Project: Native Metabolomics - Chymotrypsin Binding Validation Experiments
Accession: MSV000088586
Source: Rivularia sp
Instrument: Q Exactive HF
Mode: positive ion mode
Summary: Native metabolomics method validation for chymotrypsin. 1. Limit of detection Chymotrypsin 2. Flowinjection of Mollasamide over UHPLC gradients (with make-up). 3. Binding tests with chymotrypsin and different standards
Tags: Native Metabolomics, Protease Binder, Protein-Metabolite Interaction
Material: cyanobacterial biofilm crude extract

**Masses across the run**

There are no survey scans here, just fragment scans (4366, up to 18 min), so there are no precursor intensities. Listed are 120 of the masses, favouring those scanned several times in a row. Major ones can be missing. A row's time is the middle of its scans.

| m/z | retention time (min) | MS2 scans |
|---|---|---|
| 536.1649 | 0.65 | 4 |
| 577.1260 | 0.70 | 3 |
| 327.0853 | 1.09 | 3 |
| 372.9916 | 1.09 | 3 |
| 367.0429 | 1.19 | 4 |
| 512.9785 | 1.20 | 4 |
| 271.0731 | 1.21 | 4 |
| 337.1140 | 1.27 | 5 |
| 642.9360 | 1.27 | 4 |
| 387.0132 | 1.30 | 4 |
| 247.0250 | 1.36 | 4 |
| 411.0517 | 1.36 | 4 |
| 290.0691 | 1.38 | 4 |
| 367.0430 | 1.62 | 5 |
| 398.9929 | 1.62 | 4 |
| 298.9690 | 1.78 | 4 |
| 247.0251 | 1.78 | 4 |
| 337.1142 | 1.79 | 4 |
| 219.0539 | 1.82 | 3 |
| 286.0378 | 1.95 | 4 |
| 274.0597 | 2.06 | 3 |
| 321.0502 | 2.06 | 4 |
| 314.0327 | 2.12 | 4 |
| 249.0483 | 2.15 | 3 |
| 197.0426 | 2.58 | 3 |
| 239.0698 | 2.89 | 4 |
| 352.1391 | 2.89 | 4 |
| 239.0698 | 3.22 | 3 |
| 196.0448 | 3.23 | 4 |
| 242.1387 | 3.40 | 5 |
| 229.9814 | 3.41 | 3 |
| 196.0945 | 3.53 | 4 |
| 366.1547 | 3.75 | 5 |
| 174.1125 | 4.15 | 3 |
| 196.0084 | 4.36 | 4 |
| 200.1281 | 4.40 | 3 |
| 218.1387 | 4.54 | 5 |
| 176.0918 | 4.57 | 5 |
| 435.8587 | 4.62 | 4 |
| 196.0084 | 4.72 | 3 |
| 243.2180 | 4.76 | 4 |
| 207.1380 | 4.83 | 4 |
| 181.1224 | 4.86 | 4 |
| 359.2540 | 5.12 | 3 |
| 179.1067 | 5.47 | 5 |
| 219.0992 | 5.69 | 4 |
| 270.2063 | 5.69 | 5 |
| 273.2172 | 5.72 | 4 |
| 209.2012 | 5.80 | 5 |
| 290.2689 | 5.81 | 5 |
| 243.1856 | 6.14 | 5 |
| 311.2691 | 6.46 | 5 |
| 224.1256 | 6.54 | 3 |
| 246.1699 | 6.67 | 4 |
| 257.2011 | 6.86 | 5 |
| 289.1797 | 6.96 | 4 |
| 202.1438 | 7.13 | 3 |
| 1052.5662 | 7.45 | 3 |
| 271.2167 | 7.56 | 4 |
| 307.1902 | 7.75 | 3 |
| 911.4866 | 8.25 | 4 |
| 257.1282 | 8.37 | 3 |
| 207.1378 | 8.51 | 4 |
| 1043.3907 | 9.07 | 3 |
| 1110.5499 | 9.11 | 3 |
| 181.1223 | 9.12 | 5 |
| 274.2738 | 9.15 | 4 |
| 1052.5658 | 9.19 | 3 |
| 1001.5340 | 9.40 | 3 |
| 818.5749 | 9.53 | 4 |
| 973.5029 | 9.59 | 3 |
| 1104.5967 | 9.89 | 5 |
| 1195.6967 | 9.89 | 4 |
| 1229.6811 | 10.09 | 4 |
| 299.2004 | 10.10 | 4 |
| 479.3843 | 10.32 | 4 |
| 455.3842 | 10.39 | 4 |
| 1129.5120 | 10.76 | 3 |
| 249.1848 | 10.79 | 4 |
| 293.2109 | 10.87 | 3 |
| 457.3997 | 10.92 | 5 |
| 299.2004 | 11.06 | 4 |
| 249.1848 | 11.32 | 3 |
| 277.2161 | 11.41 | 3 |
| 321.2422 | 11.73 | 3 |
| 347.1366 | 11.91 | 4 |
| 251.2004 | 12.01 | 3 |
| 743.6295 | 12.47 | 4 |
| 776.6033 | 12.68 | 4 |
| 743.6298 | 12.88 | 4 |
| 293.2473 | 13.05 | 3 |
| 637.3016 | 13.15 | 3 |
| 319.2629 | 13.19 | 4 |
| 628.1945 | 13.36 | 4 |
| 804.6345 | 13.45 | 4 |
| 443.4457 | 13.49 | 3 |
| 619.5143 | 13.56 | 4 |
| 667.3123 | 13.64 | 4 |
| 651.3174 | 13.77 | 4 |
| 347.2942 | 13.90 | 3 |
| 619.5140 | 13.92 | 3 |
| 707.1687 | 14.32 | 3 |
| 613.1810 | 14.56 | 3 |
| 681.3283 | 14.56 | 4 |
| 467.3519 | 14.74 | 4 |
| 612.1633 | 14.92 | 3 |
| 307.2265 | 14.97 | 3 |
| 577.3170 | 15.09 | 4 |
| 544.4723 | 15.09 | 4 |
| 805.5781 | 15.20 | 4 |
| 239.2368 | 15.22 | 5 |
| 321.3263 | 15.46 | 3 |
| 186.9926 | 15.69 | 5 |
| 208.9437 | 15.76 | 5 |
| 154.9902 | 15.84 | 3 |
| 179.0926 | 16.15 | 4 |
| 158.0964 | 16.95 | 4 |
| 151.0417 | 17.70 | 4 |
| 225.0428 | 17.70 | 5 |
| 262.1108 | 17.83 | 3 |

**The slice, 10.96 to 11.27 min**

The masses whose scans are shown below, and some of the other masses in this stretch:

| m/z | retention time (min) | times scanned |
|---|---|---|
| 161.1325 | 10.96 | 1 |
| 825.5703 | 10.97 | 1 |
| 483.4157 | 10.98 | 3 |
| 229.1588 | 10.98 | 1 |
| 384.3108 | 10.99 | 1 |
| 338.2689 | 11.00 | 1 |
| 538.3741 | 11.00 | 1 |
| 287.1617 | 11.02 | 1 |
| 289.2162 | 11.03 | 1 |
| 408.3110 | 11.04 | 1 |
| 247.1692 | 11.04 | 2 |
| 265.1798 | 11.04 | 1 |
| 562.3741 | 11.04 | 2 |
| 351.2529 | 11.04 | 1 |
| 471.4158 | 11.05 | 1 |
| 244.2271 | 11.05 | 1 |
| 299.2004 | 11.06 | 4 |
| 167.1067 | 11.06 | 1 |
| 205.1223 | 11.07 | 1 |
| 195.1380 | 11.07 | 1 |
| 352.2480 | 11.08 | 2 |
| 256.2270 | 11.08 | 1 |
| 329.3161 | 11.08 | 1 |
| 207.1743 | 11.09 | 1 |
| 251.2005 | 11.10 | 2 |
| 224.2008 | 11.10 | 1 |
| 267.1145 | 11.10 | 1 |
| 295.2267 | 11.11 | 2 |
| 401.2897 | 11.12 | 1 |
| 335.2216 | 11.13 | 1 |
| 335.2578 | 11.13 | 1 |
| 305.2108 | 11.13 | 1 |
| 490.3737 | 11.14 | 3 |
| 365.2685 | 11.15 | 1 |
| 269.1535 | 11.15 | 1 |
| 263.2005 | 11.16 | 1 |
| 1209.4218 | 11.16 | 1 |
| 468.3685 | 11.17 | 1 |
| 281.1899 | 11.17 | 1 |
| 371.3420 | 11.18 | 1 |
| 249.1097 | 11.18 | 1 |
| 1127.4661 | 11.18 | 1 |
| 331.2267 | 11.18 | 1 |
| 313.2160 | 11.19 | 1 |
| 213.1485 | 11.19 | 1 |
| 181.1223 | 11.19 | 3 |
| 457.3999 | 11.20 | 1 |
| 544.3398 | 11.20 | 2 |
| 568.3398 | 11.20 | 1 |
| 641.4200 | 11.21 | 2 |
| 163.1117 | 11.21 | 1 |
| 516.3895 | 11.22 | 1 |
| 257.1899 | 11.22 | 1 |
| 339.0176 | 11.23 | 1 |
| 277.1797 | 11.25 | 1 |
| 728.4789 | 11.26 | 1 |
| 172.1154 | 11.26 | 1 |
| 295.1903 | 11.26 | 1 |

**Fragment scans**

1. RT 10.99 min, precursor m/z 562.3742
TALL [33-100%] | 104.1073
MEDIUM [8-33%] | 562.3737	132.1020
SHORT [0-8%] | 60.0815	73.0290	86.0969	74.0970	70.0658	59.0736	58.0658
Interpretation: [M+H]+ of C32H51NO7; a weak lead is LDGCC 22:6, CCC=CCC=CCC=CCC=CCC=CCC=CCCC(=O)OCC(O)COC(OCC[N+](C)(C)C)C(=O)[O-] or something close to it. Estimated probability 0.66.
Peak assignments:
m/z 562.3737 precursor
m/z 132.1020 C6H14NO2+
m/z 104.1073 C5H14NO+
m/z 86.0969 C5H12N+
m/z 73.0290 C3H5O2+
m/z 60.0815 C3H10N+

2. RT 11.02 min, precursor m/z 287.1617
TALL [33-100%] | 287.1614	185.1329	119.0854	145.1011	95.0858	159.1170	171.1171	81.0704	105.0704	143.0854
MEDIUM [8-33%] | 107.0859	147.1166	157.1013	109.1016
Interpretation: Ion formula C16H24NaO3+; adduct and structure open. Another ion of the same compound would help confirm this. Estimated probability 0.96.
Peak assignments:
m/z 287.1614 precursor
m/z 185.1329 C14H17+
m/z 171.1171 C13H15+
m/z 159.1170 C12H15+
m/z 157.1013 C12H13+
m/z 147.1166 C11H15+
m/z 145.1011 C11H13+
m/z 143.0854 C11H11+
m/z 119.0854 C9H11+
m/z 109.1016 C8H13+
m/z 107.0859 C8H11+
m/z 105.0704 C8H9+
m/z 95.0858 C7H11+
m/z 81.0704 C6H9+

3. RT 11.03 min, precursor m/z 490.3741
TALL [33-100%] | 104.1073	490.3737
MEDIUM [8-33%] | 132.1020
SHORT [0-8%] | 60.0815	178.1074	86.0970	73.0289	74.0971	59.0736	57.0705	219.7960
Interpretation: Likely LDGCC 16:0, CCCCCCCCCCCCCCCC(=O)OCC(O)COC(OCC[N+](C)(C)C)C(=O)[O-] or a close isomer (C26H51NO7, [M+H]+). Estimated probability 0.83.
Peak assignments:
m/z 490.3737 precursor
m/z 178.1074 C7H16NO4+
m/z 132.1020 C6H14NO2+
m/z 104.1073 C5H14NO+
m/z 86.0970 C5H12N+
m/z 73.0289 C3H5O2+
m/z 60.0815 C3H10N+

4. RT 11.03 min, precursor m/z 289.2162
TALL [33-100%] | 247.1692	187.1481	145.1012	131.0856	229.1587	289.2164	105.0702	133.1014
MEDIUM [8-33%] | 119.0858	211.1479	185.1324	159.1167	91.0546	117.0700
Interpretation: Ion formula C19H29O2+; adduct and structure open. Estimated probability 1.00.
Peak assignments:
m/z 289.2164 precursor
m/z 247.1692 C16H23O2+ (C3H6 lost)
m/z 229.1587 C16H21O+ (C3H8O lost)
m/z 211.1479 C16H19+
m/z 187.1481 C14H19+
m/z 185.1324 C14H17+
m/z 159.1167 C12H15+
m/z 145.1012 C11H13+
m/z 133.1014 C10H13+
m/z 131.0856 C10H11+
m/z 119.0858 C9H11+
m/z 117.0700 C9H9+
m/z 105.0702 C8H9+
m/z 91.0546 C7H7+

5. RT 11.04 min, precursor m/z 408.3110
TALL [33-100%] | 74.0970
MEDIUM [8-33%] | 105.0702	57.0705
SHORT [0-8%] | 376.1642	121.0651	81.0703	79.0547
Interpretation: Ion formula C24H42NO4+; adduct and structure open. Estimated probability 0.99.
Chance of each structure for C24H41NO4 [M+H]+:
CCCCCC(O)C=CC1C2CC(OO2)C1CC=CCCCC(=O)NCCCC (in silico), p=0.09
CCCCCC(O)C=CC1C(O)CC(=O)C1CC=CCCCC(=O)N(CC)CC (in silico), p=0.05
none of these, p=0.86
Peak assignments:
m/z 105.0702 C8H9+
m/z 74.0970 C4H12N+
m/z 57.0705 C4H9+

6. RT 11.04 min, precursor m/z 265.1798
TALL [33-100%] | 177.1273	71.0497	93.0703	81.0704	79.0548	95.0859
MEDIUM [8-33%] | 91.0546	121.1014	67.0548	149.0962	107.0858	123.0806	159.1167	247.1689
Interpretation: Ion formula C16H25O3+; adduct and structure open. Estimated probability 1.00.
Peak assignments:
m/z 247.1689 C16H23O2+ (H2O lost)
m/z 177.1273 C12H17O+ (C4H8O2 lost)
m/z 159.1167 C12H15+
m/z 149.0962 C10H13O+
m/z 123.0806 C8H11O+
m/z 121.1014 C9H13+
m/z 107.0858 C8H11+
m/z 95.0859 C7H11+
m/z 93.0703 C7H9+
m/z 91.0546 C7H7+
m/z 81.0704 C6H9+
m/z 79.0548 C6H7+
m/z 71.0497 C4H7O+
m/z 67.0548 C5H7+

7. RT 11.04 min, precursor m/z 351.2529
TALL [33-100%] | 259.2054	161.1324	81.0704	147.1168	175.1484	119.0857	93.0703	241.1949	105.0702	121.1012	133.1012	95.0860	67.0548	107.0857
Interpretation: Probably MG 18:4, C21H34O4, as [M+H]+. Estimated probability 0.70.
Peak assignments:
m/z 259.2054 C18H27O+ (C3H8O3 lost)
m/z 241.1949 C18H25+
m/z 175.1484 C13H19+
m/z 161.1324 C12H17+
m/z 147.1168 C11H15+
m/z 133.1012 C10H13+
m/z 121.1012 C9H13+
m/z 119.0857 C9H11+
m/z 107.0857 C8H11+
m/z 105.0702 C8H9+
m/z 95.0860 C7H11+
m/z 93.0703 C7H9+
m/z 81.0704 C6H9+
m/z 67.0548 C5H7+

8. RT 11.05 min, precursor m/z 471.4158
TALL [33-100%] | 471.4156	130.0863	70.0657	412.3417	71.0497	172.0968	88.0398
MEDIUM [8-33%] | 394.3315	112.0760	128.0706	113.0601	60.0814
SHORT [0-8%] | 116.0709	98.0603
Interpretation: Low-mass fragments fit 172.0968 C8H14NO3+, 130.0863 C6H12NO2+, 128.0706 C6H10NO2+, 116.0709 C5H10NO2+, 113.0601 C6H9O2+, 112.0760 C6H10NO+, 98.0603 C5H8NO+, 88.0398 C3H6NO2+, 71.0497 C4H7O+, 70.0657 C4H8N+. No confident formula. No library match.

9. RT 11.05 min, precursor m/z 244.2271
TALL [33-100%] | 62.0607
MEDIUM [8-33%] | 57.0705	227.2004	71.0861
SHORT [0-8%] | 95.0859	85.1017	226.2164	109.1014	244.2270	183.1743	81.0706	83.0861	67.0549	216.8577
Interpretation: [M+H]+, C14H29NO2, CCCCCCCCCCCC(=O)NCCO, N-lauroylethanolamine [level 2] Chain isomers are possible.
Peak assignments:
m/z 244.2270 precursor
m/z 227.2004 C14H27O2+ (NH3 lost)
m/z 226.2164 C14H28NO+ (H2O lost)
m/z 183.1743 C12H23O+ (C2H7NO lost)
m/z 109.1014 C8H13+
m/z 95.0859 C7H11+
m/z 81.0706 C6H9+
m/z 71.0861 C5H11+
m/z 67.0549 C5H7+
m/z 62.0607 C2H8NO+
m/z 57.0705 C4H9+

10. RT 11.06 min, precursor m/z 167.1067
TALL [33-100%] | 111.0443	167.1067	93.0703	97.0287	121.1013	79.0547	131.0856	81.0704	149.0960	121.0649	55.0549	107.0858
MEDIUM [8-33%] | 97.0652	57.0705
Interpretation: Ion formula C10H15O2+; adduct and structure open. Estimated probability 0.99.
Peak assignments:
m/z 167.1067 precursor
m/z 149.0960 C10H13O+ (H2O lost)
m/z 131.0856 C10H11+ (2 H2O lost)
m/z 121.1013 C9H13+ (CH2O2 lost)
m/z 121.0649 C8H9O+ (C2H6O lost)
m/z 111.0443 C6H7O2+ (C4H8 lost)
m/z 107.0858 C8H11+ (C2H4O2 lost)
m/z 97.0652 C6H9O+ (C4H6O lost)
m/z 97.0287 C5H5O2+ (C5H10 lost)
m/z 93.0703 C7H9+ (C3H6O2 lost)
m/z 81.0704 C6H9+ (C4H6O2 lost)
m/z 79.0547 C6H7+ (C4H8O2 lost)
m/z 57.0705 C4H9+
m/z 55.0549 C4H7+

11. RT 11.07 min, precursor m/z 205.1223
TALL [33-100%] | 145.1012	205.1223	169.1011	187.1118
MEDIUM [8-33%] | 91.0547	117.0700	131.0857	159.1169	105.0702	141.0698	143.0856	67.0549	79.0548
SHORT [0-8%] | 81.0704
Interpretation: Ion formula C13H17O2+; adduct and structure open. Estimated probability 0.99.
Peak assignments:
m/z 205.1223 precursor
m/z 187.1118 C13H15O+ (H2O lost)
m/z 169.1011 C13H13+ (2 H2O lost)
m/z 159.1169 C12H15+ (CH2O2 lost)
m/z 145.1012 C11H13+ (C2H4O2 lost)
m/z 143.0856 C11H11+ (C2H6O2 lost)
m/z 141.0698 C11H9+
m/z 131.0857 C10H11+ (C3H6O2 lost)
m/z 117.0700 C9H9+ (C4H8O2 lost)
m/z 105.0702 C8H9+
m/z 91.0547 C7H7+
m/z 81.0704 C6H9+
m/z 79.0548 C6H7+
m/z 67.0549 C5H7+

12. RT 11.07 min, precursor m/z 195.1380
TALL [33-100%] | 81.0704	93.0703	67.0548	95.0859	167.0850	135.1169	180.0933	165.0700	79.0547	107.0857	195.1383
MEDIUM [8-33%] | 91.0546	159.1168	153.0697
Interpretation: Ion formula C12H19O2+; adduct and structure open. Estimated probability 1.00.
Peak assignments:
m/z 195.1383 precursor
m/z 159.1168 C12H15+ (2 H2O lost)
m/z 135.1169 C10H15+ (C2H4O2 lost)
m/z 107.0857 C8H11+ (C4H8O2 lost)
m/z 95.0859 C7H11+
m/z 93.0703 C7H9+
m/z 91.0546 C7H7+
m/z 81.0704 C6H9+
m/z 79.0547 C6H7+
m/z 67.0548 C5H7+

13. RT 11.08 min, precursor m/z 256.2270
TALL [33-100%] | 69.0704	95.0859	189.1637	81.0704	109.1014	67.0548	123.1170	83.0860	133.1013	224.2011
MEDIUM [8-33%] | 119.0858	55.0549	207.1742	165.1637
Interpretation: Ion formula C15H30NO2+; adduct and structure open. Estimated probability 1.00.
Chance of each structure for C15H29NO2 [M+H]+:
COC(=O)CCCCCCCC=CCCCCN (in silico), p=0.19
none of these, p=0.81
Peak assignments:
m/z 224.2011 C14H26NO+ (CH4O lost)
m/z 207.1742 C14H23O+
m/z 189.1637 C14H21+
m/z 165.1637 C12H21+ (C3H9NO2 lost)
m/z 133.1013 C10H13+
m/z 123.1170 C9H15+
m/z 119.0858 C9H11+
m/z 109.1014 C8H13+
m/z 95.0859 C7H11+
m/z 83.0860 C6H11+
m/z 81.0704 C6H9+
m/z 69.0704 C5H9+
m/z 67.0548 C5H7+
m/z 55.0549 C4H7+

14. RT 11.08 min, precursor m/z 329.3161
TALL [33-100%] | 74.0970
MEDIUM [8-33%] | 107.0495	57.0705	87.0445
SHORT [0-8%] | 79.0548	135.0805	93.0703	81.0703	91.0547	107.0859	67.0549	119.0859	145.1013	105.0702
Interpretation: Ranked ion formulas (unconfirmed): C19H41N2O2+ 0.56. Top candidate: [M+H]+ of C19H40N2O2. Under C19H41N2O2+: peaks explained: 135.0805 C9H11O+, 119.0859 C9H11+, 107.0859 C8H11+, 107.0495 C7H7O+, 93.0703 C7H9+, 91.0547 C7H7+, 87.0445 C4H7O2+, 81.0703 C6H9+, 79.0548 C6H7+, 74.0970 C4H12N+, 67.0549 C5H7+, 57.0705 C4H9+. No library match.

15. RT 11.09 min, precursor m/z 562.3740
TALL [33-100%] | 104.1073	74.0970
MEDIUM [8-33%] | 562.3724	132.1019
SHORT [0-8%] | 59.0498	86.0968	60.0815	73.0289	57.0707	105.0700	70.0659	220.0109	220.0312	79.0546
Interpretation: Likely LDGCC 22:6, CCC=CCC=CCC=CCC=CCC=CCC=CCCC(=O)OCC(O)COC(OCC[N+](C)(C)C)C(=O)[O-] or a close isomer (C32H51NO7, [M+H]+). Estimated probability 0.85.
Chance of each structure for C32H51NO7 [M+H]+:
LDGCC 22:6, CCC=CCC=CCC=CCC=CCC=CCC=CCCC(=O)OCC(O)COC(OCC[N+](C)(C)C)C(=O)[O-], p=0.47
CCC=CCC=CCC=CCC=CCC=CCC=CCCC(=O)OC(CO)COC(OCC[N+](C)(C)C)C(=O)[O-] (in silico), p=0.04
none of these, p=0.49
Peak assignments:
m/z 562.3724 precursor
m/z 132.1019 C6H14NO2+
m/z 104.1073 C5H14NO+
m/z 86.0968 C5H12N+
m/z 74.0970 C4H12N+
m/z 73.0289 C3H5O2+
m/z 60.0815 C3H10N+
m/z 59.0498 C3H7O+
m/z 57.0707 C4H9+

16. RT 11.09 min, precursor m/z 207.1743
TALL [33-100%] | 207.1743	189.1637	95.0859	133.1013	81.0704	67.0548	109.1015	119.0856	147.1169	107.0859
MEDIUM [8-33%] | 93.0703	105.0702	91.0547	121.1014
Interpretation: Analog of b-Caryophyllene oxide (C=C1CCC2OC2(C)CCC2C1CC2(C)C); mass difference -14.0157, -CH2. Likely C14H22O, observed as [M+H]+. Probably one CH2 fewer (demethylated form or lower homolog); the site is not known. The link is tentative.
Peak assignments:
m/z 207.1743 precursor
m/z 189.1637 C14H21+ (H2O lost)
m/z 147.1169 C11H15+ (C3H8O lost)
m/z 133.1013 C10H13+ (C4H10O lost)
m/z 121.1014 C9H13+ (C5H10O lost)
m/z 119.0856 C9H11+ (C5H12O lost)
m/z 109.1015 C8H13+ (C6H10O lost)
m/z 107.0859 C8H11+
m/z 105.0702 C8H9+
m/z 95.0859 C7H11+
m/z 93.0703 C7H9+
m/z 91.0547 C7H7+
m/z 81.0704 C6H9+
m/z 67.0548 C5H7+

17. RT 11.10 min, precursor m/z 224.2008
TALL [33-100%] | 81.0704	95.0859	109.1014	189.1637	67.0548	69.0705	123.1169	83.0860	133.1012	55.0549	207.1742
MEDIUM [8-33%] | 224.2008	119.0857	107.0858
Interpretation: Appears at about the same time as scan 16, and the two masses fit one molecule, C14H22O, as [M+H]+ there and [M+NH4]+ here. The ion is then C14H26NO+.
Peak assignments:
m/z 224.2008 precursor
m/z 207.1742 C14H23O+ (NH3 lost)
m/z 189.1637 C14H21+ (H2O + NH3 lost)
m/z 123.1169 C9H15+
m/z 119.0857 C9H11+
m/z 109.1014 C8H13+
m/z 107.0858 C8H11+
m/z 95.0859 C7H11+
m/z 83.0860 C6H11+
m/z 81.0704 C6H9+
m/z 69.0705 C5H9+
m/z 67.0548 C5H7+
m/z 55.0549 C4H7+

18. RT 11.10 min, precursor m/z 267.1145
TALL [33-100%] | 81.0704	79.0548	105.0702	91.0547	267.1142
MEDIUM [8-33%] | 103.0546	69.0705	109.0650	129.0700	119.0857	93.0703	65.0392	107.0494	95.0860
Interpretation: Best ion formula, uncertain: C15H20ClO2+. Estimated probability 0.69.
Peak assignments:
m/z 267.1142 precursor
m/z 129.0700 C10H9+
m/z 119.0857 C9H11+
m/z 109.0650 C7H9O+
m/z 107.0494 C7H7O+
m/z 105.0702 C8H9+
m/z 103.0546 C8H7+
m/z 95.0860 C7H11+
m/z 93.0703 C7H9+
m/z 91.0547 C7H7+
m/z 81.0704 C6H9+
m/z 79.0548 C6H7+
m/z 69.0705 C5H9+
m/z 65.0392 C5H5+

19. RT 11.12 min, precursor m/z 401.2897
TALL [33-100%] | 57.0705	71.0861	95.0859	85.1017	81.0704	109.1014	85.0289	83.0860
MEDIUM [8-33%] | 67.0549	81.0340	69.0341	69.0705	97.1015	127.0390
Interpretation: Ion formula C22H41O6+; adduct and structure open. Estimated probability 1.00.
Peak assignments:
m/z 127.0390 C6H7O3+
m/z 109.1014 C8H13+
m/z 97.1015 C7H13+
m/z 95.0859 C7H11+
m/z 85.1017 C6H13+
m/z 85.0289 C4H5O2+
m/z 83.0860 C6H11+
m/z 81.0704 C6H9+
m/z 81.0340 C5H5O+
m/z 71.0861 C5H11+
m/z 69.0705 C5H9+
m/z 69.0341 C4H5O+
m/z 67.0549 C5H7+
m/z 57.0705 C4H9+

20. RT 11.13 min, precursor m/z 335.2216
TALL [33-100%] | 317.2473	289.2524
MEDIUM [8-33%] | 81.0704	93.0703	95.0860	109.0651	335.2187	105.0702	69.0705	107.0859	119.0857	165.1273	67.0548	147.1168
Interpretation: Best ion formula, uncertain: C20H31O4+. Another ion of the same compound would help confirm this. Estimated probability 0.80.
Peak assignments:
m/z 335.2187 precursor
m/z 165.1273 C11H17O+
m/z 147.1168 C11H15+
m/z 119.0857 C9H11+
m/z 109.0651 C7H9O+
m/z 107.0859 C8H11+
m/z 105.0702 C8H9+
m/z 95.0860 C7H11+
m/z 93.0703 C7H9+
m/z 81.0704 C6H9+
m/z 69.0705 C5H9+
m/z 67.0548 C5H7+

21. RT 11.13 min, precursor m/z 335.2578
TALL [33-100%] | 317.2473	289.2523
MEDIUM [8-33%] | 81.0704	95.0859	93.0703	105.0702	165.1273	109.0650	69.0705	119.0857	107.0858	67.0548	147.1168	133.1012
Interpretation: Ion formula C21H35O3+; adduct and structure open. Estimated probability 0.99.
Peak assignments:
m/z 165.1273 C11H17O+
m/z 147.1168 C11H15+
m/z 133.1012 C10H13+
m/z 119.0857 C9H11+
m/z 109.0650 C7H9O+
m/z 107.0858 C8H11+
m/z 105.0702 C8H9+
m/z 95.0859 C7H11+
m/z 93.0703 C7H9+
m/z 81.0704 C6H9+
m/z 69.0705 C5H9+
m/z 67.0548 C5H7+

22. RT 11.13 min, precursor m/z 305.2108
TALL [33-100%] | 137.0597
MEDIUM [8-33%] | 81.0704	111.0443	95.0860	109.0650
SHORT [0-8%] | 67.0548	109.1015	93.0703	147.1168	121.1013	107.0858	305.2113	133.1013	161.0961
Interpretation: Ion formula C19H29O3+; adduct and structure open. Estimated probability 0.98.
Peak assignments:
m/z 305.2113 precursor
m/z 161.0961 C11H13O+
m/z 147.1168 C11H15+
m/z 137.0597 C8H9O2+
m/z 133.1013 C10H13+
m/z 121.1013 C9H13+
m/z 111.0443 C6H7O2+
m/z 109.1015 C8H13+
m/z 109.0650 C7H9O+
m/z 107.0858 C8H11+
m/z 95.0860 C7H11+
m/z 93.0703 C7H9+
m/z 81.0704 C6H9+
m/z 67.0548 C5H7+

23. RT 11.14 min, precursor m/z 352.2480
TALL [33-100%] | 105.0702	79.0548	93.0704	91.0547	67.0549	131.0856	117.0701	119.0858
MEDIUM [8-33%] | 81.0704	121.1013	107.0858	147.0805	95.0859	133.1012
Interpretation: C20H34NO4+; most likely C20H30O4 as [M+NH4]+. No structure assigned. Estimated probability 0.97.
Peak assignments:
m/z 147.0805 C10H11O+
m/z 133.1012 C10H13+
m/z 131.0856 C10H11+
m/z 121.1013 C9H13+
m/z 119.0858 C9H11+
m/z 117.0701 C9H9+
m/z 107.0858 C8H11+
m/z 105.0702 C8H9+
m/z 95.0859 C7H11+
m/z 93.0704 C7H9+
m/z 91.0547 C7H7+
m/z 81.0704 C6H9+
m/z 79.0548 C6H7+
m/z 67.0549 C5H7+

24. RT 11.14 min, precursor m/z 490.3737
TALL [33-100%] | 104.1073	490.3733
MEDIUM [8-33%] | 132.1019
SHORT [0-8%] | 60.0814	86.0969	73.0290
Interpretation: Likely LDGCC 16:0, CCCCCCCCCCCCCCCC(=O)OCC(O)COC(OCC[N+](C)(C)C)C(=O)[O-] or a close isomer (C26H51NO7, [M+H]+). Estimated probability 0.84.
Peak assignments:
m/z 490.3733 precursor
m/z 132.1019 C6H14NO2+
m/z 104.1073 C5H14NO+
m/z 86.0969 C5H12N+
m/z 60.0814 C3H10N+

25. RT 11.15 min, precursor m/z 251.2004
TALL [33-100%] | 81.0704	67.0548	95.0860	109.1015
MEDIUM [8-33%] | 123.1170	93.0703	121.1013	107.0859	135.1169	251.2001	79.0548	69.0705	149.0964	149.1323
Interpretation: Ion formula C16H27O2+; adduct and structure open. Estimated probability 1.00.
Peak assignments:
m/z 251.2001 precursor
m/z 149.1323 C11H17+
m/z 149.0964 C10H13O+
m/z 135.1169 C10H15+
m/z 123.1170 C9H15+
m/z 121.1013 C9H13+
m/z 109.1015 C8H13+
m/z 107.0859 C8H11+
m/z 95.0860 C7H11+
m/z 93.0703 C7H9+
m/z 81.0704 C6H9+
m/z 79.0548 C6H7+
m/z 69.0705 C5H9+
m/z 67.0548 C5H7+

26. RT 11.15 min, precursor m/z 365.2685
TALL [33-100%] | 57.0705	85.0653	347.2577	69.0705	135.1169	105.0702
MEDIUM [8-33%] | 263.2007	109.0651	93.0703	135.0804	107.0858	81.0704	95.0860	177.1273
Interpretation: C22H37O4+; most likely C22H36O4 as [M+H]+. No structure assigned. Estimated probability 0.89.
Peak assignments:
m/z 263.2007 C17H27O2+
m/z 177.1273 C12H17O+
m/z 135.1169 C10H15+
m/z 135.0804 C9H11O+
m/z 109.0651 C7H9O+
m/z 107.0858 C8H11+
m/z 105.0702 C8H9+
m/z 95.0860 C7H11+
m/z 93.0703 C7H9+
m/z 85.0653 C5H9O+
m/z 81.0704 C6H9+
m/z 69.0705 C5H9+
m/z 57.0705 C4H9+

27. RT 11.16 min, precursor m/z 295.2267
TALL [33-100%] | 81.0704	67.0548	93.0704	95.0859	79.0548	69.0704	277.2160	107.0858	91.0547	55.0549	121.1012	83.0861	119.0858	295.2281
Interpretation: Ion formula C18H31O3+; adduct and structure open. Estimated probability 1.00.
Peak assignments:
m/z 295.2281 precursor
m/z 277.2160 C18H29O2+ (H2O lost)
m/z 121.1012 C9H13+
m/z 119.0858 C9H11+
m/z 107.0858 C8H11+
m/z 95.0859 C7H11+
m/z 93.0704 C7H9+
m/z 91.0547 C7H7+
m/z 83.0861 C6H11+
m/z 81.0704 C6H9+
m/z 79.0548 C6H7+
m/z 69.0704 C5H9+
m/z 67.0548 C5H7+
m/z 55.0549 C4H7+

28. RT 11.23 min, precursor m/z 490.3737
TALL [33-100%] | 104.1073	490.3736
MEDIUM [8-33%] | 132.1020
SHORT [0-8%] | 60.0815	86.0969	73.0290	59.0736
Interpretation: Likely LDGCC 16:0, CCCCCCCCCCCCCCCC(=O)OCC(O)COC(OCC[N+](C)(C)C)C(=O)[O-] or a close isomer (C26H51NO7, [M+H]+). Estimated probability 0.84.
Peak assignments:
m/z 490.3736 precursor
m/z 132.1020 C6H14NO2+
m/z 104.1073 C5H14NO+
m/z 86.0969 C5H12N+
m/z 73.0290 C3H5O2+
m/z 60.0815 C3H10N+

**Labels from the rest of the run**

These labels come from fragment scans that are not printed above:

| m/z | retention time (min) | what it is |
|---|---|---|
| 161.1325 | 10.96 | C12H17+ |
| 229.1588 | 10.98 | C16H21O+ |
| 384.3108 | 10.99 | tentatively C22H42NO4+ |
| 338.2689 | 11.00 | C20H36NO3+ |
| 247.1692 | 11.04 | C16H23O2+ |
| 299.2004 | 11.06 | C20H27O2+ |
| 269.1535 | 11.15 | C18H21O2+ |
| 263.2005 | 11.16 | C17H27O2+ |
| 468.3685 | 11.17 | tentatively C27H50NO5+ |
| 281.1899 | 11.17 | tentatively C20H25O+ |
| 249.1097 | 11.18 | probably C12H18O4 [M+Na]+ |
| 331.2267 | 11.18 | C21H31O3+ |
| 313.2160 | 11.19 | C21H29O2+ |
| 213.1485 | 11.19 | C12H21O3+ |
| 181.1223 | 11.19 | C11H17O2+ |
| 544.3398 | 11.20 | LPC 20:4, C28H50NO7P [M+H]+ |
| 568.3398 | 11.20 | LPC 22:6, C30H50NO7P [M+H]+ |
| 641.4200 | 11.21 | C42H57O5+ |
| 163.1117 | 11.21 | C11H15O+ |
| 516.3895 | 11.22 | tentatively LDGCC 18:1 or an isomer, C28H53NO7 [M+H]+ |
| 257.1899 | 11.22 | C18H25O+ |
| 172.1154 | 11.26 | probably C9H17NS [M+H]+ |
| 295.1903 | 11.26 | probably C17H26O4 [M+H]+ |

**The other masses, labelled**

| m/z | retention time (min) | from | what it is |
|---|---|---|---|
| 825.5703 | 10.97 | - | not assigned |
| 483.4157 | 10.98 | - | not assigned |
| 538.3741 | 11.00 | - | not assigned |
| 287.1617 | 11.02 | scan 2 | probably C16H24NaO3+ |
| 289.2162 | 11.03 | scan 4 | C19H29O2+ |
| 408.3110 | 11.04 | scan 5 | C24H42NO4+ |
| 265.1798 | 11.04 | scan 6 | C16H25O3+ |
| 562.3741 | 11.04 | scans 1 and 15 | likely LDGCC 22:6 or an isomer, C32H51NO7 [M+H]+ |
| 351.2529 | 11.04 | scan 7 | likely MG 18:4, C21H34O4 [M+H]+ |
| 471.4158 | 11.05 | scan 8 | not assigned |
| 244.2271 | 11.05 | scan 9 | putatively N-lauroylethanolamine or an isomer, C14H29NO2 [M+H]+ |
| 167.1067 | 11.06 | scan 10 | C10H15O2+ |
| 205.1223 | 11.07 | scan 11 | C13H17O2+ |
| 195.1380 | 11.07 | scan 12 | C12H19O2+ |
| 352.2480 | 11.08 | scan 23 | probably C20H30O4 [M+NH4]+ |
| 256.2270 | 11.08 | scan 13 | C15H30NO2+ |
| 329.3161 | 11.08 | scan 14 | not assigned |
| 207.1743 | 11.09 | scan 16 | probably C14H22O [M+H]+ |
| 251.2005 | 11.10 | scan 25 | C16H27O2+ |
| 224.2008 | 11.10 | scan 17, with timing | probably [M+NH4]+ of the molecule that gives 207.1743 (C14H22O) |
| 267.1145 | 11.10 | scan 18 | tentatively C15H20ClO2+ |
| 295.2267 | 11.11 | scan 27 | C18H31O3+ |
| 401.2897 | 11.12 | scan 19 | C22H41O6+ |
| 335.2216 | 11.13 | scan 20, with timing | probably [M+H]+ of the molecule that gives 352.2480 (C20H30O4) |
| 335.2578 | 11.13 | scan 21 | C21H35O3+ |
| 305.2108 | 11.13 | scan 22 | C19H29O3+ |
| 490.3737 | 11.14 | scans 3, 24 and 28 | likely LDGCC 16:0 or an isomer, C26H51NO7 [M+H]+ |
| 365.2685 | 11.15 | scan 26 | probably C22H36O4 [M+H]+, in a PEG-type series, so probably a contaminant |
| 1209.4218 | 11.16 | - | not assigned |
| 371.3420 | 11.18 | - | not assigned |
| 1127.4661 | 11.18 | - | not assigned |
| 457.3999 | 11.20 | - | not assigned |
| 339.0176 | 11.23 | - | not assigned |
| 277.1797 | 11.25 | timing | probably [M+H-H2O]+ of the molecule that gives 295.1903 (C17H26O4) |
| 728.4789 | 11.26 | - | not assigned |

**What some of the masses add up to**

- At 11.08 min, 2 masses probably come from one molecule, C20H30O4: 352.2480 [M+NH4]+ and 335.2216 [M+H]+.
- At 11.09 min, 2 masses probably come from one molecule, C14H22O: 207.1743 [M+H]+ and 224.2008 [M+NH4]+.
- At 11.26 min, 2 masses probably come from one molecule, C17H26O4: 295.1903 [M+H]+ and 277.1797 [M+H-H2O]+.